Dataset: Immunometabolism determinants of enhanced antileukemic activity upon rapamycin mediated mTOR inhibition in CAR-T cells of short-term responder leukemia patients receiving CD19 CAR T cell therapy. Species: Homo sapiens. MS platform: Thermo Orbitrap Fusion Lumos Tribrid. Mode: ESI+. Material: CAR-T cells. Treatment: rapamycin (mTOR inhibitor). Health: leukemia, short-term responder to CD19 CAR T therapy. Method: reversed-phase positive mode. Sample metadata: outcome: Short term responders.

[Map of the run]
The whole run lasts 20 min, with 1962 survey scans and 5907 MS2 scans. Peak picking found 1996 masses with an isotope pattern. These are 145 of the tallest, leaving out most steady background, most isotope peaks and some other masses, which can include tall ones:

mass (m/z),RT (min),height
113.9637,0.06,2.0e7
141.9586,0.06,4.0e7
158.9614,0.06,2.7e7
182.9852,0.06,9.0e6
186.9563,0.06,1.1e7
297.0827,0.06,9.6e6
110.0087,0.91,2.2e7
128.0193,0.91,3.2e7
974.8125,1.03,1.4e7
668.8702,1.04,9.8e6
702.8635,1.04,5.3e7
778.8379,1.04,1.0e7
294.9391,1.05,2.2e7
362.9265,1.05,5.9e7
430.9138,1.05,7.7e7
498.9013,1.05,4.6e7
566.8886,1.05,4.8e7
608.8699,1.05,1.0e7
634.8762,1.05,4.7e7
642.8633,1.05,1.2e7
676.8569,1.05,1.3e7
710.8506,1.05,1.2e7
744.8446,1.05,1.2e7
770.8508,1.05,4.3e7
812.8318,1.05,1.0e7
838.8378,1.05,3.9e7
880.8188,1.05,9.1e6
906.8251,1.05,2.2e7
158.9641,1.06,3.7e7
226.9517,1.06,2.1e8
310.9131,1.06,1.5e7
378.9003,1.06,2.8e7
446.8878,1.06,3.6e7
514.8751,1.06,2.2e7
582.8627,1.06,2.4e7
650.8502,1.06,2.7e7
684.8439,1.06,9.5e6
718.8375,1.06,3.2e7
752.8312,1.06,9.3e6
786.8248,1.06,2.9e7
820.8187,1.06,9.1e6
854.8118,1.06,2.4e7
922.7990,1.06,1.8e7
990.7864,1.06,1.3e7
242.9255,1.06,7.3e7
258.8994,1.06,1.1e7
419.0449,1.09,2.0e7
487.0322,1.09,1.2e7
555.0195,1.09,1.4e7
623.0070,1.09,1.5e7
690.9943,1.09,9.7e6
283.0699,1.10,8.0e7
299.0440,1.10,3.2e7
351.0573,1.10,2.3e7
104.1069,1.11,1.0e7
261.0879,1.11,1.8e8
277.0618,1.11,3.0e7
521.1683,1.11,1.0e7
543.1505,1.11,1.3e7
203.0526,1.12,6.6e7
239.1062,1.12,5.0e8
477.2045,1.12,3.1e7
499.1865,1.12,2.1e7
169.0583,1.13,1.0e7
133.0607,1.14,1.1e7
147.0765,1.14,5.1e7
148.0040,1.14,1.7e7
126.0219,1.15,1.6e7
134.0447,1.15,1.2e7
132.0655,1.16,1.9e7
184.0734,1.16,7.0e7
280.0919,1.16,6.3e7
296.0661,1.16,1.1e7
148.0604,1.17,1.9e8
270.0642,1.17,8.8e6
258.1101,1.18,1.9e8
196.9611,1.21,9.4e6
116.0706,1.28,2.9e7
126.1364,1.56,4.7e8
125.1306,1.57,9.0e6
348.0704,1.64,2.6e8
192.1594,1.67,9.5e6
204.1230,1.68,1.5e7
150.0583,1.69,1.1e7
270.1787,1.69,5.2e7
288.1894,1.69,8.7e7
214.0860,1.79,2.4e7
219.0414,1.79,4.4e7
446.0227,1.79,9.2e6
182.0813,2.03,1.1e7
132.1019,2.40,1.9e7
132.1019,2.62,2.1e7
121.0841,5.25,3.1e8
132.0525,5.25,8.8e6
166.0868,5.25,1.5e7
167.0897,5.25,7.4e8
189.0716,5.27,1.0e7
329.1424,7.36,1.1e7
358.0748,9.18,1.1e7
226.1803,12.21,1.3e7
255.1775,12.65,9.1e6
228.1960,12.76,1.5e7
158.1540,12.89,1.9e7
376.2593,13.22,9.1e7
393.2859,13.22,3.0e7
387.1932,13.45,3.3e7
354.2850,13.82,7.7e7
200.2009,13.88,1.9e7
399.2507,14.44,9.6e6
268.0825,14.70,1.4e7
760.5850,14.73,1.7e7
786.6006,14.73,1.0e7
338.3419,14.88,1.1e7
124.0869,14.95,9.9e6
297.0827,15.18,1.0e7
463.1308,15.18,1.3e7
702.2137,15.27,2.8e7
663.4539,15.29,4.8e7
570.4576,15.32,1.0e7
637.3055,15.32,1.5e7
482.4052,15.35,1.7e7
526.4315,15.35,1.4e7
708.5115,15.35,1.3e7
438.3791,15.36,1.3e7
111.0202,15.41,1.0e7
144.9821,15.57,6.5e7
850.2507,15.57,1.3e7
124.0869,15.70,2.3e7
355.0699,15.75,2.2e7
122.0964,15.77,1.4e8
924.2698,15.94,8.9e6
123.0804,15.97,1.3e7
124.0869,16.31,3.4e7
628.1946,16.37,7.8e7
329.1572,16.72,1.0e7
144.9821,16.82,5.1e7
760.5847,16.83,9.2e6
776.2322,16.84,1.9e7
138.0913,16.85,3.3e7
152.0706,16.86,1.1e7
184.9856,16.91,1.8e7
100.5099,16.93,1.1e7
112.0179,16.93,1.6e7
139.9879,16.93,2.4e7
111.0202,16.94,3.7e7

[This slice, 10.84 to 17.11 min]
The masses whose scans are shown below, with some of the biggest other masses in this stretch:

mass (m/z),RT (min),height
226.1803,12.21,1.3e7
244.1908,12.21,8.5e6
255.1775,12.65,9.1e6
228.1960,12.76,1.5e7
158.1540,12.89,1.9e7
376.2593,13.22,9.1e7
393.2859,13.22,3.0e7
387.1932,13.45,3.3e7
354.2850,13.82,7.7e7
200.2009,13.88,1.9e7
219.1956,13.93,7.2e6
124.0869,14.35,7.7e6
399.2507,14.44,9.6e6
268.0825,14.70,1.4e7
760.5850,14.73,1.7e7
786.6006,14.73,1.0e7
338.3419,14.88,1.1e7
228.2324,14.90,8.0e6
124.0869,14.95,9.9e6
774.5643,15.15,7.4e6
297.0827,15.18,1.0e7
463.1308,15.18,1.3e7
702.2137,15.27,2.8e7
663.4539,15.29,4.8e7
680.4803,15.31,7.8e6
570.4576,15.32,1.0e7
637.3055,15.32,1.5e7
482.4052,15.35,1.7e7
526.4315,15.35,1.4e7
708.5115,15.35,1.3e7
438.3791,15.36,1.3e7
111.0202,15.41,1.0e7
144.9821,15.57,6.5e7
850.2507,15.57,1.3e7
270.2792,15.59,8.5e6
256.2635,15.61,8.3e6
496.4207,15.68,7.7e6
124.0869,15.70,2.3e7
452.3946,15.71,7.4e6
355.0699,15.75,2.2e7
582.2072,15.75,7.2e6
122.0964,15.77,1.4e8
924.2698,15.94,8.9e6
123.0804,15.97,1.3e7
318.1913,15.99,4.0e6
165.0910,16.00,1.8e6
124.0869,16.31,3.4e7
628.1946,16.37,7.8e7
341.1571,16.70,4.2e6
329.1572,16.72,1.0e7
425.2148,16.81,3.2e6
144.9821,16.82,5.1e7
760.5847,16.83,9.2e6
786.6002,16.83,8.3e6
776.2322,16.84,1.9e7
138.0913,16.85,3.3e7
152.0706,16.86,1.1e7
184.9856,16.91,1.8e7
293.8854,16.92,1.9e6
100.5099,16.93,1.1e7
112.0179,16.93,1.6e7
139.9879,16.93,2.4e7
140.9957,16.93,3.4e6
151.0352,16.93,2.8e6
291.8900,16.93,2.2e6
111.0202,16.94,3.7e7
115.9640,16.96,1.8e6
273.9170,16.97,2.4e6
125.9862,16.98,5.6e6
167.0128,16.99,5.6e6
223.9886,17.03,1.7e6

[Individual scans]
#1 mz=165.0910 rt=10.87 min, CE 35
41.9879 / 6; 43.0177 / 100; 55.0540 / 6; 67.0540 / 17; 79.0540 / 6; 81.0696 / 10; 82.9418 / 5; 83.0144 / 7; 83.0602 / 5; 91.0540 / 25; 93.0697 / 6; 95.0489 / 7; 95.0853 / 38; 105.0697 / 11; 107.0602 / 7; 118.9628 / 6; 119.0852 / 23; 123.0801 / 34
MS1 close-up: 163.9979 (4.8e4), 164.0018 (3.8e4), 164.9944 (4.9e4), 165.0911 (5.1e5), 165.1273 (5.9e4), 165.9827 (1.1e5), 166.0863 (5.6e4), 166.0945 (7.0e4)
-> The ion is C10H13O2+.
Fragment ions: 43.0177 C2H3O+; 55.0540 C4H7+; 67.0540 C5H7+; 79.0540 C6H7+; 81.0696 C6H9+; 91.0540 C7H7+; 93.0697 C7H9+; 95.0489 C6H7O+; 95.0853 C7H11+; 105.0697 C8H9+; 119.0852 C9H11+; 123.0801 C8H11O+

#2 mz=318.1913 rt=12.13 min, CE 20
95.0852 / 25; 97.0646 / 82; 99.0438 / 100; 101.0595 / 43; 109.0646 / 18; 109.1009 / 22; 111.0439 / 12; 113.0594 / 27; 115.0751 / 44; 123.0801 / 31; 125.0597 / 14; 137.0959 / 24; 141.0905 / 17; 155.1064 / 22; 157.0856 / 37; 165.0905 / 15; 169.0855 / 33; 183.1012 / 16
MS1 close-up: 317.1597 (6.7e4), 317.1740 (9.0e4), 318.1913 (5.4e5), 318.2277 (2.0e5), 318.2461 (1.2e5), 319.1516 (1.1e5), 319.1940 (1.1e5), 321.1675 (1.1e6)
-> C15H28NO6+; most likely C15H24O6 as [M+NH4]+. No structure assigned.
Candidates for C15H24O6 [M+NH4]+, with the chance of each: CC=COC1C(C2COC(C)(C)O2)OC2OC(C)(C)OC21 (0.11); something else (0.89)
Fragment ions: 95.0852 C7H11+; 97.0646 C6H9O+; 99.0438 C5H7O2+; 101.0595 C5H9O2+; 109.0646 C7H9O+; 109.1009 C8H13+; 111.0439 C6H7O2+; 113.0594 C6H9O2+; 115.0751 C6H11O2+; 123.0801 C8H11O+; 125.0597 C7H9O2+; 137.0959 C9H13O+; 141.0905 C8H13O2+; 155.1064 C9H15O2+; 157.0856 C8H13O3+; 165.0905 C10H13O2+; 169.0855 C9H13O3+; 183.1012 C10H15O3+

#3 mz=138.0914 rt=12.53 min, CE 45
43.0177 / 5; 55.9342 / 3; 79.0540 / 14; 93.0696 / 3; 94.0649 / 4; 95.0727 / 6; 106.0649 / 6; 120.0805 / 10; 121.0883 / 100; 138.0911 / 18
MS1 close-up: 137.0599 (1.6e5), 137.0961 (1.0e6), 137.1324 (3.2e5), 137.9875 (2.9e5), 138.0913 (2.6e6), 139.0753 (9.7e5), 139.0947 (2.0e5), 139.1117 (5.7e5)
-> The ion is C8H12NO+.
Candidates, with the chance of each: 2,4,6-Trimethylpyridine 1-oxide, Cc1cc(C)[n+]([O-])c(C)c1 as [M+H]+ (0.17); 1-hydroxy-2,3,6-trimethylpyridin-1-ium, Cc1ccc(C)[n+](O)c1C as [M]+ (0.06); something else (0.77)
Fragment ions: 43.0177 C2H3O+; 79.0540 C6H7+; 94.0649 C6H8N+; 106.0649 C7H8N+; 120.0805 C8H10N+; 121.0883 C8H11N+•; 138.0911 precursor

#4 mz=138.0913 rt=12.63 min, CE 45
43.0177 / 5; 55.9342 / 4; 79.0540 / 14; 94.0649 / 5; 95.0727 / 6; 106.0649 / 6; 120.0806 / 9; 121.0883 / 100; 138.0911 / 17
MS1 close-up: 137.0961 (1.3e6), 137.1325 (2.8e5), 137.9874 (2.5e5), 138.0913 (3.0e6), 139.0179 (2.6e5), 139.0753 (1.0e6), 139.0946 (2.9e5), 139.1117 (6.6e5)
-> The ion is C8H12NO+.
Candidates, with the chance of each: 2,4,6-Trimethylpyridine 1-oxide, Cc1cc(C)[n+]([O-])c(C)c1 as [M+H]+ (0.17); 1-hydroxy-2,3,6-trimethylpyridin-1-ium, Cc1ccc(C)[n+](O)c1C as [M]+ (0.06); something else (0.77)
Fragment ions: 43.0177 C2H3O+; 79.0540 C6H7+; 94.0649 C6H8N+; 106.0649 C7H8N+; 120.0806 C8H10N+; 121.0883 C8H11N+•; 138.0911 precursor

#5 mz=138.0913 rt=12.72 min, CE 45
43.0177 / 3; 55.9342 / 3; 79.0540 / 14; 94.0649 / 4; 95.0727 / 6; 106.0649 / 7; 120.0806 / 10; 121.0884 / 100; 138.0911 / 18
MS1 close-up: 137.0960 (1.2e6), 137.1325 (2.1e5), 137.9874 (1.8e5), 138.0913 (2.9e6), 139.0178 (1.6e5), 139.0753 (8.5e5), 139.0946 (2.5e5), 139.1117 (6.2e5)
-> The ion is C8H12NO+.
Candidates, with the chance of each: 2,4,6-Trimethylpyridine 1-oxide, Cc1cc(C)[n+]([O-])c(C)c1 as [M+H]+ (0.17); 1-hydroxy-2,3,6-trimethylpyridin-1-ium, Cc1ccc(C)[n+](O)c1C as [M]+ (0.06); something else (0.77)
Fragment ions: 79.0540 C6H7+; 94.0649 C6H8N+; 106.0649 C7H8N+; 120.0806 C8H10N+; 121.0884 C8H11N+•; 138.0911 precursor

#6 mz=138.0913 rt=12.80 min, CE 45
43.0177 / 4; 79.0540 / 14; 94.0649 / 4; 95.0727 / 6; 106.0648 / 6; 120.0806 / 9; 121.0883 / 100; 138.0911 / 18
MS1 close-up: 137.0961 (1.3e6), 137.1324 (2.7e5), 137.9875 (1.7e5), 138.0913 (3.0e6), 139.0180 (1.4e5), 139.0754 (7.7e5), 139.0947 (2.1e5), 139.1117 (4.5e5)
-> The ion is C8H12NO+.
Candidates, with the chance of each: 2,4,6-Trimethylpyridine 1-oxide, Cc1cc(C)[n+]([O-])c(C)c1 as [M+H]+ (0.17); 1-hydroxy-2,3,6-trimethylpyridin-1-ium, Cc1ccc(C)[n+](O)c1C as [M]+ (0.06); something else (0.77)
Fragment ions: 43.0177 C2H3O+; 79.0540 C6H7+; 94.0649 C6H8N+; 106.0648 C7H8N+; 120.0806 C8H10N+; 121.0883 C8H11N+•; 138.0911 precursor

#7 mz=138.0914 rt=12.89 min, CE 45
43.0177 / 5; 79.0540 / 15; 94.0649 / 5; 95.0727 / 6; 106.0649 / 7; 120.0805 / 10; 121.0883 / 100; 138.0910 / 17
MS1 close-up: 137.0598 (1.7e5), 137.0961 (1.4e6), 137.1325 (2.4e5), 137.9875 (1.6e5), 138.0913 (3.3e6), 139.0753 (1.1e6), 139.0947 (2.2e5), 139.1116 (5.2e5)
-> The ion is C8H12NO+.
Candidates, with the chance of each: 2,4,6-Trimethylpyridine 1-oxide, Cc1cc(C)[n+]([O-])c(C)c1 as [M+H]+ (0.17); 1-hydroxy-2,3,6-trimethylpyridin-1-ium, Cc1ccc(C)[n+](O)c1C as [M]+ (0.06); something else (0.77)
Fragment ions: 43.0177 C2H3O+; 79.0540 C6H7+; 94.0649 C6H8N+; 106.0649 C7H8N+; 120.0805 C8H10N+; 121.0883 C8H11N+•; 138.0910 precursor

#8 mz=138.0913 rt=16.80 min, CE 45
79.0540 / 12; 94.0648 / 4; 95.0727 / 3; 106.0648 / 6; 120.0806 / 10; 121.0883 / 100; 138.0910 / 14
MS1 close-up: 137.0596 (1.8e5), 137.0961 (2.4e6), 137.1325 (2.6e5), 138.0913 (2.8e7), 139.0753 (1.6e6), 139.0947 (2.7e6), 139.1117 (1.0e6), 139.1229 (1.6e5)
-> The ion is C8H12NO+.
Candidates, with the chance of each: 2,4,6-Trimethylpyridine 1-oxide, Cc1cc(C)[n+]([O-])c(C)c1 as [M+H]+ (0.17); 1-hydroxy-2,3,6-trimethylpyridin-1-ium, Cc1ccc(C)[n+](O)c1C as [M]+ (0.06); something else (0.77)
Fragment ions: 79.0540 C6H7+; 106.0648 C7H8N+; 120.0806 C8H10N+; 121.0883 C8H11N+•; 138.0910 precursor

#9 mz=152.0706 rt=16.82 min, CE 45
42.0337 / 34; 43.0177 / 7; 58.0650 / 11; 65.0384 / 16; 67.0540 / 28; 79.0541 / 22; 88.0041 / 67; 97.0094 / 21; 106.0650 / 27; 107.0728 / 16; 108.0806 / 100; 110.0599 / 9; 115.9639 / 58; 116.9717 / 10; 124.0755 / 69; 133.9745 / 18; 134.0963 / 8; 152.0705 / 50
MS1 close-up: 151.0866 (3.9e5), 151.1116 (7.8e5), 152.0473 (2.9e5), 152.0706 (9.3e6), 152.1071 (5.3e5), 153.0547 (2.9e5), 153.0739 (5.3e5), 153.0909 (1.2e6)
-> The ion is C8H10NO2+.
Fragment ions: 42.0337 C2H4N+; 43.0177 C2H3O+; 65.0384 C5H5+; 67.0540 C5H7+; 79.0541 C6H7+; 106.0650 C7H8N+; 107.0728 C7H9N+•; 108.0806 C7H10N+; 110.0599 C6H8NO+; 124.0755 C7H10NO+; 152.0705 precursor

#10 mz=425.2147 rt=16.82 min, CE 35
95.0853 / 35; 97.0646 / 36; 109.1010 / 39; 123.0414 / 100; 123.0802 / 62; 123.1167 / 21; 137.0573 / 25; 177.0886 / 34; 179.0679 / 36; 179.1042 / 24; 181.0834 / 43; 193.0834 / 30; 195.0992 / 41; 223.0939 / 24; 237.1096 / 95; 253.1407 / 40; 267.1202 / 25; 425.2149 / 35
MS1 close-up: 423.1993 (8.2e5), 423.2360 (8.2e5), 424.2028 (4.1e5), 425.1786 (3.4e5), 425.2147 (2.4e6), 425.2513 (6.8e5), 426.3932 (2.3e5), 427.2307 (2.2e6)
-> Ion formula probably C20H34NaO8+.
Fragment ions: 95.0853 C7H11+; 97.0646 C6H9O+; 109.1010 C8H13+; 123.0414 C5H8NaO2+; 123.0802 C8H11O+; 123.1167 C9H15+; 137.0573 C6H10NaO2+; 177.0886 C9H14NaO2+; 179.0679 C8H12NaO3+; 179.1042 C9H16NaO2+; 181.0834 C8H14NaO3+; 193.0834 C9H14NaO3+; 195.0992 C9H16NaO3+; 223.0939 C10H16NaO4+; 237.1096 C11H18NaO4+; 253.1407 C12H22NaO4+; 267.1202 C12H20NaO5+; 425.2149 precursor

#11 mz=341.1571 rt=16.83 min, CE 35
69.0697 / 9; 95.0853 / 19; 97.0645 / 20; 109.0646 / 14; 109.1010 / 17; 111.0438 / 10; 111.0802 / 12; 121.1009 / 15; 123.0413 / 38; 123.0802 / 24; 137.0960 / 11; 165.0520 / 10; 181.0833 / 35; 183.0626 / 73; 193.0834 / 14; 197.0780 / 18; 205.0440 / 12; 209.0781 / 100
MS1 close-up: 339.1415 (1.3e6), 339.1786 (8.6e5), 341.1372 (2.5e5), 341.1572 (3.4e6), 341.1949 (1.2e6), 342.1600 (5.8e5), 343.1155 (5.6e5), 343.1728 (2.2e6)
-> C15H26NaO7+; most likely C15H26O7 as [M+Na]+. No structure assigned.
Fragment ions: 69.0697 C5H9+; 95.0853 C7H11+; 97.0645 C6H9O+; 109.0646 C7H9O+; 109.1010 C8H13+; 111.0438 C6H7O2+; 111.0802 C7H11O+; 121.1009 C9H13+; 123.0413 C5H8NaO2+; 123.0802 C8H11O+; 137.0960 C9H13O+; 165.0520 C7H10NaO3+; 181.0833 C8H14NaO3+; 183.0626 C7H12NaO4+; 193.0834 C9H14NaO3+; 197.0780 C8H14NaO4+; 209.0781 C9H14NaO4+

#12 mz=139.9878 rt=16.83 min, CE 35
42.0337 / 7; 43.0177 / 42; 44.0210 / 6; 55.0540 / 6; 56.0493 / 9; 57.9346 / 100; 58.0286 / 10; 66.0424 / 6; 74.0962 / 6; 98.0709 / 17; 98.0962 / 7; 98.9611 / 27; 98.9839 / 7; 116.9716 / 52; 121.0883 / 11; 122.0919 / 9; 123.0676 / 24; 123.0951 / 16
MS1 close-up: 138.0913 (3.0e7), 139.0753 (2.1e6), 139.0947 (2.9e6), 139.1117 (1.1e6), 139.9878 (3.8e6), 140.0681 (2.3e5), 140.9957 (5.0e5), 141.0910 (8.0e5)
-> Likely inorganic or metal-containing ion. A better scan would help confirm this.

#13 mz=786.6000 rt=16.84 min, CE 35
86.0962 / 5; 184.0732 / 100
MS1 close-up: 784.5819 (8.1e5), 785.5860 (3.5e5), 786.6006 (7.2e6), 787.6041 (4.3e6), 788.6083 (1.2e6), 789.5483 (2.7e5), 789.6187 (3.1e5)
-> The ion is C44H85NO8P+. Likely class: Glycerophospholipids.
Fragment ions: 86.0962 C5H12N+; 184.0732 C5H15NO4P+

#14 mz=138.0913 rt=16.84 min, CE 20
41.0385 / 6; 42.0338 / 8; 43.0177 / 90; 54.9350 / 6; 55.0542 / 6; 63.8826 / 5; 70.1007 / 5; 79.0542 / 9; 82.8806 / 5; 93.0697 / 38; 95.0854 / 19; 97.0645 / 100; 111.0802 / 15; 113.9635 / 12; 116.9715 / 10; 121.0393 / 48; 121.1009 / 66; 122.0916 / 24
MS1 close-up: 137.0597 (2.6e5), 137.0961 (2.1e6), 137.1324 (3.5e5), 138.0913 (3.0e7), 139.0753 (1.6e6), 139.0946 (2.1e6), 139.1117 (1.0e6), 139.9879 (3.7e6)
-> The ion is C8H12NO+.
Fragment ions: 41.0385 C3H5+; 42.0338 C2H4N+; 43.0177 C2H3O+; 55.0542 C4H7+; 79.0542 C6H7+; 93.0697 C7H9+; 95.0854 C7H11+; 97.0645 C6H9O+; 111.0802 C7H11O+

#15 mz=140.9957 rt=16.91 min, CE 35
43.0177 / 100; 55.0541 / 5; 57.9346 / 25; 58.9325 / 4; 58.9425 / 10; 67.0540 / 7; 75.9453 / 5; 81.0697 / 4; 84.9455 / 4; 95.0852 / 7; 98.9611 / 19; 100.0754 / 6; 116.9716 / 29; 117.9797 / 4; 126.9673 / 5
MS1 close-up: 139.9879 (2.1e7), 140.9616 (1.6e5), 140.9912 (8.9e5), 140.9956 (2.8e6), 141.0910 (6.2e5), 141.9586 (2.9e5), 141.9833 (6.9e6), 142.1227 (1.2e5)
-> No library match. Formula: undetermined. Mass differences fit H3PO4 to 43.0177. By mass alone: 43.0177 C2H3O+.

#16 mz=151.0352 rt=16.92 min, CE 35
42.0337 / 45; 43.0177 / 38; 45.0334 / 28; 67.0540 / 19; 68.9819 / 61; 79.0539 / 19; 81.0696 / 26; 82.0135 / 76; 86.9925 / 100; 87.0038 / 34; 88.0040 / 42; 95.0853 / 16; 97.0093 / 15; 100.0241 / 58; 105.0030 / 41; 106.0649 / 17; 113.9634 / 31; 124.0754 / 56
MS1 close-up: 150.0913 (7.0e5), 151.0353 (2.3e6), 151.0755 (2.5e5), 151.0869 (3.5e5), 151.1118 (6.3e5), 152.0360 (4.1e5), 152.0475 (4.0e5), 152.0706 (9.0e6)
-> Likely magnesium adduct ion: MgC5H7N2O2+.

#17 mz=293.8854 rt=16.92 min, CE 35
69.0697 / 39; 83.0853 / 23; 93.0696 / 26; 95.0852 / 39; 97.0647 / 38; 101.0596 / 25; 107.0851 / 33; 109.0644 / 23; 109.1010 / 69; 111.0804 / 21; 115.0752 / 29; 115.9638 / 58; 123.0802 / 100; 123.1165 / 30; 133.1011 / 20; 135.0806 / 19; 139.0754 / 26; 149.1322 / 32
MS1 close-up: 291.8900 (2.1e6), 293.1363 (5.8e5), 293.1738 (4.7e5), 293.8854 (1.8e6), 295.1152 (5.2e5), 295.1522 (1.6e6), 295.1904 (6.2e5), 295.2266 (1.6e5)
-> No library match. Formula: undetermined. By mass alone: 93.0696 C7H9+, 83.0853 C6H11+, 69.0697 C5H9+.

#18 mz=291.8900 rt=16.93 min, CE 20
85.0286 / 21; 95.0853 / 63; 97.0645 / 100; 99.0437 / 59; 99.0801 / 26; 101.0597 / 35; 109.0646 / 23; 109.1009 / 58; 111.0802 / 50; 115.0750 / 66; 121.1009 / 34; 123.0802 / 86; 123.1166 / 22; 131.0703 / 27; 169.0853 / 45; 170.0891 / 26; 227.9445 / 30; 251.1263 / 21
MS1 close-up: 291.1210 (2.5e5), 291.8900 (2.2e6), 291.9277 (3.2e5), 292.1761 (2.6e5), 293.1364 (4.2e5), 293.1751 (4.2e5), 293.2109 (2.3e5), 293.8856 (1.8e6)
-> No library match. Formula: undetermined. By mass alone: 85.0286 C4H5O2+.

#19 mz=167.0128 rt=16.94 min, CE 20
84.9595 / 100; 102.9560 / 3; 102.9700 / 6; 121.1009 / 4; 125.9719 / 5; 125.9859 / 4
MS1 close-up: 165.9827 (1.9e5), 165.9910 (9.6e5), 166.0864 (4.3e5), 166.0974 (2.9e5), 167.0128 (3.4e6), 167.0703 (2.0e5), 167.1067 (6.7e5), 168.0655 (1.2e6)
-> Likely calcium adduct ion: CaC5H7N2O2+.

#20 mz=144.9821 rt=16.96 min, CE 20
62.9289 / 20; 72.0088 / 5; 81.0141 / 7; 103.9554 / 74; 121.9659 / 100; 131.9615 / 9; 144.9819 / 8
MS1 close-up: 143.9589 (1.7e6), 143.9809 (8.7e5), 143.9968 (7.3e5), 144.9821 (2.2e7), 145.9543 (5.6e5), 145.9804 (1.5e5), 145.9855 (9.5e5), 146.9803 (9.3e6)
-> Likely inorganic or metal-containing ion.

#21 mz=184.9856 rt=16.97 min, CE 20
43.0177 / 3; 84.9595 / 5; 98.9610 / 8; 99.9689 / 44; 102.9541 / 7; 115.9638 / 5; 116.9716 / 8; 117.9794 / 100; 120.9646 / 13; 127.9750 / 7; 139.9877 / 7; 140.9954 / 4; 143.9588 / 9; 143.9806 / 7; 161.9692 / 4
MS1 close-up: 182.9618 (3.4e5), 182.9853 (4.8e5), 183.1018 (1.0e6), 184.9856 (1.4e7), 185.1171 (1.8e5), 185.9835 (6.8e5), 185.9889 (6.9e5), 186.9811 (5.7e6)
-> Likely inorganic or metal-containing ion.

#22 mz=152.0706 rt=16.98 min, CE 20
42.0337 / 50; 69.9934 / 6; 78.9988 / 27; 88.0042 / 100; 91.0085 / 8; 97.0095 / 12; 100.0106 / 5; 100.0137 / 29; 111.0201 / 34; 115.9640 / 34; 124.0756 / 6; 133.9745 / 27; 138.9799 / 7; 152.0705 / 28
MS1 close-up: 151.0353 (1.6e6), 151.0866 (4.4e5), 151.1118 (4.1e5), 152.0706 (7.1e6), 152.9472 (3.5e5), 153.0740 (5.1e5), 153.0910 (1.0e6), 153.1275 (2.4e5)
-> Ion formula probably C8H10NO2+. A better scan would help confirm this. Some main peaks are unassigned, so the spectrum may be mixed.

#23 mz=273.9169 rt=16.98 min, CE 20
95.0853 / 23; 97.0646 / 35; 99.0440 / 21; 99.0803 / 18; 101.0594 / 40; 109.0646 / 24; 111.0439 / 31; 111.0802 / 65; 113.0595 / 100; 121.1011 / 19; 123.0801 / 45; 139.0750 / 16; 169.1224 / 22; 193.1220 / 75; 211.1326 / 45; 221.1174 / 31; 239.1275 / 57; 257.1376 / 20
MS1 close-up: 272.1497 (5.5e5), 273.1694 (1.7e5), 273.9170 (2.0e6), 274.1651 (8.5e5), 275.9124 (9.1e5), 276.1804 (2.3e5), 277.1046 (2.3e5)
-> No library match. Formula: undetermined.

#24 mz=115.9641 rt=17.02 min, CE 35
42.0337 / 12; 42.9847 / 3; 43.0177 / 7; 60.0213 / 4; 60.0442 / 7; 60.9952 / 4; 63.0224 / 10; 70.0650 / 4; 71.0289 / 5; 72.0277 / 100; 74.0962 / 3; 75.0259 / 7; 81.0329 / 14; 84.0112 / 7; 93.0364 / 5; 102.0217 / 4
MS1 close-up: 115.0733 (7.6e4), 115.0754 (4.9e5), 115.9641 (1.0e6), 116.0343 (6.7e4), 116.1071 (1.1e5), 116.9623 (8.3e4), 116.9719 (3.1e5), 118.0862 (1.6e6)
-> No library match. Formula: undetermined.

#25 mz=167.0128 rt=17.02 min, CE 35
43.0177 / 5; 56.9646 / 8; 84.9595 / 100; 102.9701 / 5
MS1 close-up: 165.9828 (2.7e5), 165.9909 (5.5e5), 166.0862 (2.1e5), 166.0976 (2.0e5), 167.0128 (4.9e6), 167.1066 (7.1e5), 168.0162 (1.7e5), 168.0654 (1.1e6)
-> Likely calcium adduct ion: CaC5H7N2O2+.

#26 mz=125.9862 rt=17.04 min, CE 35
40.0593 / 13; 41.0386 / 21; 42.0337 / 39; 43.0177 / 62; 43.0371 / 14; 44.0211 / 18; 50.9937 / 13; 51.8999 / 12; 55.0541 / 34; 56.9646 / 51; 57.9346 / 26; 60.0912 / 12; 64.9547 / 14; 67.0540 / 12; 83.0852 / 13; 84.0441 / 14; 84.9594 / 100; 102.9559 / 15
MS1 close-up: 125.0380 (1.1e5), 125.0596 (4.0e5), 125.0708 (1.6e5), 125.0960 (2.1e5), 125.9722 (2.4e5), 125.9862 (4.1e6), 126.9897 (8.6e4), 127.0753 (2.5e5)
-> Likely inorganic or metal-containing ion. A better scan would help confirm this.

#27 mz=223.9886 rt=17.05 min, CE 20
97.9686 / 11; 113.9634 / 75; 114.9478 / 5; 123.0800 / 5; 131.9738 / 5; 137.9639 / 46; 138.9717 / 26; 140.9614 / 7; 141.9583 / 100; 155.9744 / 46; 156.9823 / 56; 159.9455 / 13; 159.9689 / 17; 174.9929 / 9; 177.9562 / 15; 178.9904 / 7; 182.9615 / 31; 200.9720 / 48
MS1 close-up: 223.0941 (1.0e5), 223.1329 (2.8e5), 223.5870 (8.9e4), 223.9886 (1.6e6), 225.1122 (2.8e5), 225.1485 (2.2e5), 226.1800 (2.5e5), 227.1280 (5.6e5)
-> Likely inorganic or metal-containing ion.

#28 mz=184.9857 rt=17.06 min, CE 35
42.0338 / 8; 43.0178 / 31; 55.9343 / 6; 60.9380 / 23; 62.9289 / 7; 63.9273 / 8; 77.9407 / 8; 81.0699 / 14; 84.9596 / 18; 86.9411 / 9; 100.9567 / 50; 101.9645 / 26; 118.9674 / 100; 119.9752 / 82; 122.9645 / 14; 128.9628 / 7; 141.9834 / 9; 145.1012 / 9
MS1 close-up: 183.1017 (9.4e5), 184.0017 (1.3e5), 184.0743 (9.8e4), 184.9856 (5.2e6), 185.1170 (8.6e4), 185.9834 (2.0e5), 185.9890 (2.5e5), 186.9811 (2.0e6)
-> Likely inorganic or metal-containing ion.

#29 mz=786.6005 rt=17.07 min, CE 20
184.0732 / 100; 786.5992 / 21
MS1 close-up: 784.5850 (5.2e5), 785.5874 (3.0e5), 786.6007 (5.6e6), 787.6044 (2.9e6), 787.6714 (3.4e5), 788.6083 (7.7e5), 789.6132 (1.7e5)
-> Ion formula probably C44H85NO8P+. Likely class: Glycerophospholipids.
Fragment ions: 184.0732 C5H15NO4P+; 786.5992 precursor

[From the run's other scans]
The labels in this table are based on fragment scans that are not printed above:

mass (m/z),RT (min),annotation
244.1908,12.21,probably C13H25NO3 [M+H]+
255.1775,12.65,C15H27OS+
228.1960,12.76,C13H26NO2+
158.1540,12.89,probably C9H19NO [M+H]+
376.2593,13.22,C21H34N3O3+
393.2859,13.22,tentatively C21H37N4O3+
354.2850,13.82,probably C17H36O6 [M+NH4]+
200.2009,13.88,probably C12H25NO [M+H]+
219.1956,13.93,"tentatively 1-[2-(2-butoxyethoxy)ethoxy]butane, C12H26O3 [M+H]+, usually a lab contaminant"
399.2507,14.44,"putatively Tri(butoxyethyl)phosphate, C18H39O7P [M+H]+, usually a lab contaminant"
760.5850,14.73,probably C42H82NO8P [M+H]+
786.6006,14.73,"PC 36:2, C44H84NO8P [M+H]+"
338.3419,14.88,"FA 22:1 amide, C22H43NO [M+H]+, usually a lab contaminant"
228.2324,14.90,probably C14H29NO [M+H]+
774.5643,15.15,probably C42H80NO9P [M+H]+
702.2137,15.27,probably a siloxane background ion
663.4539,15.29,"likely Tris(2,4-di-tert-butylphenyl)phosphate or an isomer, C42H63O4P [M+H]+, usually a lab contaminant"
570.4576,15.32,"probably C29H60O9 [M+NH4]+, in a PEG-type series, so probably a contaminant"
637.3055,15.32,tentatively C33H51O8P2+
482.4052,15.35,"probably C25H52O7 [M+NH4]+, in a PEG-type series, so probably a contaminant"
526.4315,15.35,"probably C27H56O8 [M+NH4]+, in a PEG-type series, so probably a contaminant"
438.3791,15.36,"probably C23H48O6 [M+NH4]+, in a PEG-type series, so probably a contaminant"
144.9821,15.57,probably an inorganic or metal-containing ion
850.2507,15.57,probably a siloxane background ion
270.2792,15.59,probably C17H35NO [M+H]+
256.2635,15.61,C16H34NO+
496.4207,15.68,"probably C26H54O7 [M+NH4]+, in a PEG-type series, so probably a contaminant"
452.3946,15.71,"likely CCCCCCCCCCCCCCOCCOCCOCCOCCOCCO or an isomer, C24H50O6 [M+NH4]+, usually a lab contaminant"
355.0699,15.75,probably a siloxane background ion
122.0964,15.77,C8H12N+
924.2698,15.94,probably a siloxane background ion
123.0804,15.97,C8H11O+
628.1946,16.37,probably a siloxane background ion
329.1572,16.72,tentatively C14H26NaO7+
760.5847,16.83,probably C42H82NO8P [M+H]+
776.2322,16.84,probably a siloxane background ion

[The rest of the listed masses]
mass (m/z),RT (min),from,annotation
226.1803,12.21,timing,probably [M+H-H2O]+ of the molecule that gives 244.1908 (C13H25NO3)
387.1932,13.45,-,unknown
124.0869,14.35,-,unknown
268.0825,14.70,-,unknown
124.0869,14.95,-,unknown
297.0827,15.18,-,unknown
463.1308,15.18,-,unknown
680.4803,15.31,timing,"probably [M+NH4]+ of the molecule that gives 663.4539 (likely Tris(2,4-di-tert-butylphenyl)phosphate or an isomer), usually a lab contaminant"
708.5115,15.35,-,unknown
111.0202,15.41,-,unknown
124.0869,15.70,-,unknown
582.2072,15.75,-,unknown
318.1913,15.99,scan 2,probably C15H24O6 [M+NH4]+
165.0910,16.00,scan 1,C10H13O2+
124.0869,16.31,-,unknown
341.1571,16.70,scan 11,"probably C15H26O7 [M+Na]+, in a PEG-type series, so probably a contaminant"
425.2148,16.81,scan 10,"tentatively C20H34NaO8+, in a PEG-type series, so probably a contaminant"
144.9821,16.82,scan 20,probably an inorganic or metal-containing ion
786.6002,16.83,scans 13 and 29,C44H85NO8P+
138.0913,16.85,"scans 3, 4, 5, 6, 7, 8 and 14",C8H12NO+
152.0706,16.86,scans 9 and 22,C8H10NO2+
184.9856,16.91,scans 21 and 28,probably an inorganic or metal-containing ion
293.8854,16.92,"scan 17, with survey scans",probably an isotope peak of 291.8900
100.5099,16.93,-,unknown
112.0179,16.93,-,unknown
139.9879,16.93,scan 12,probably an inorganic or metal-containing ion
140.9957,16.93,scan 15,unknown
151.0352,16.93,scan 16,probably a magnesium adduct ion
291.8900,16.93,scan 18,unknown
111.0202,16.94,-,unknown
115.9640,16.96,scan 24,unknown
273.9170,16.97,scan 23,unknown
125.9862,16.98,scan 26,probably an inorganic or metal-containing ion
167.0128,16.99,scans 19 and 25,probably a calcium adduct ion
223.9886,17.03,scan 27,probably an inorganic or metal-containing ion

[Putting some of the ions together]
- At 12.21 min, 2 masses probably come from one molecule, C13H25NO3: 244.1908 [M+H]+ and 226.1803 [M+H-H2O]+.
- At 15.29 min, 2 masses probably come from one molecule, likely Tris(2,4-di-tert-butylphenyl)phosphate or an isomer (C42H63O4P), usually a lab contaminant: 663.4539 [M+H]+ and 680.4803 [M+NH4]+.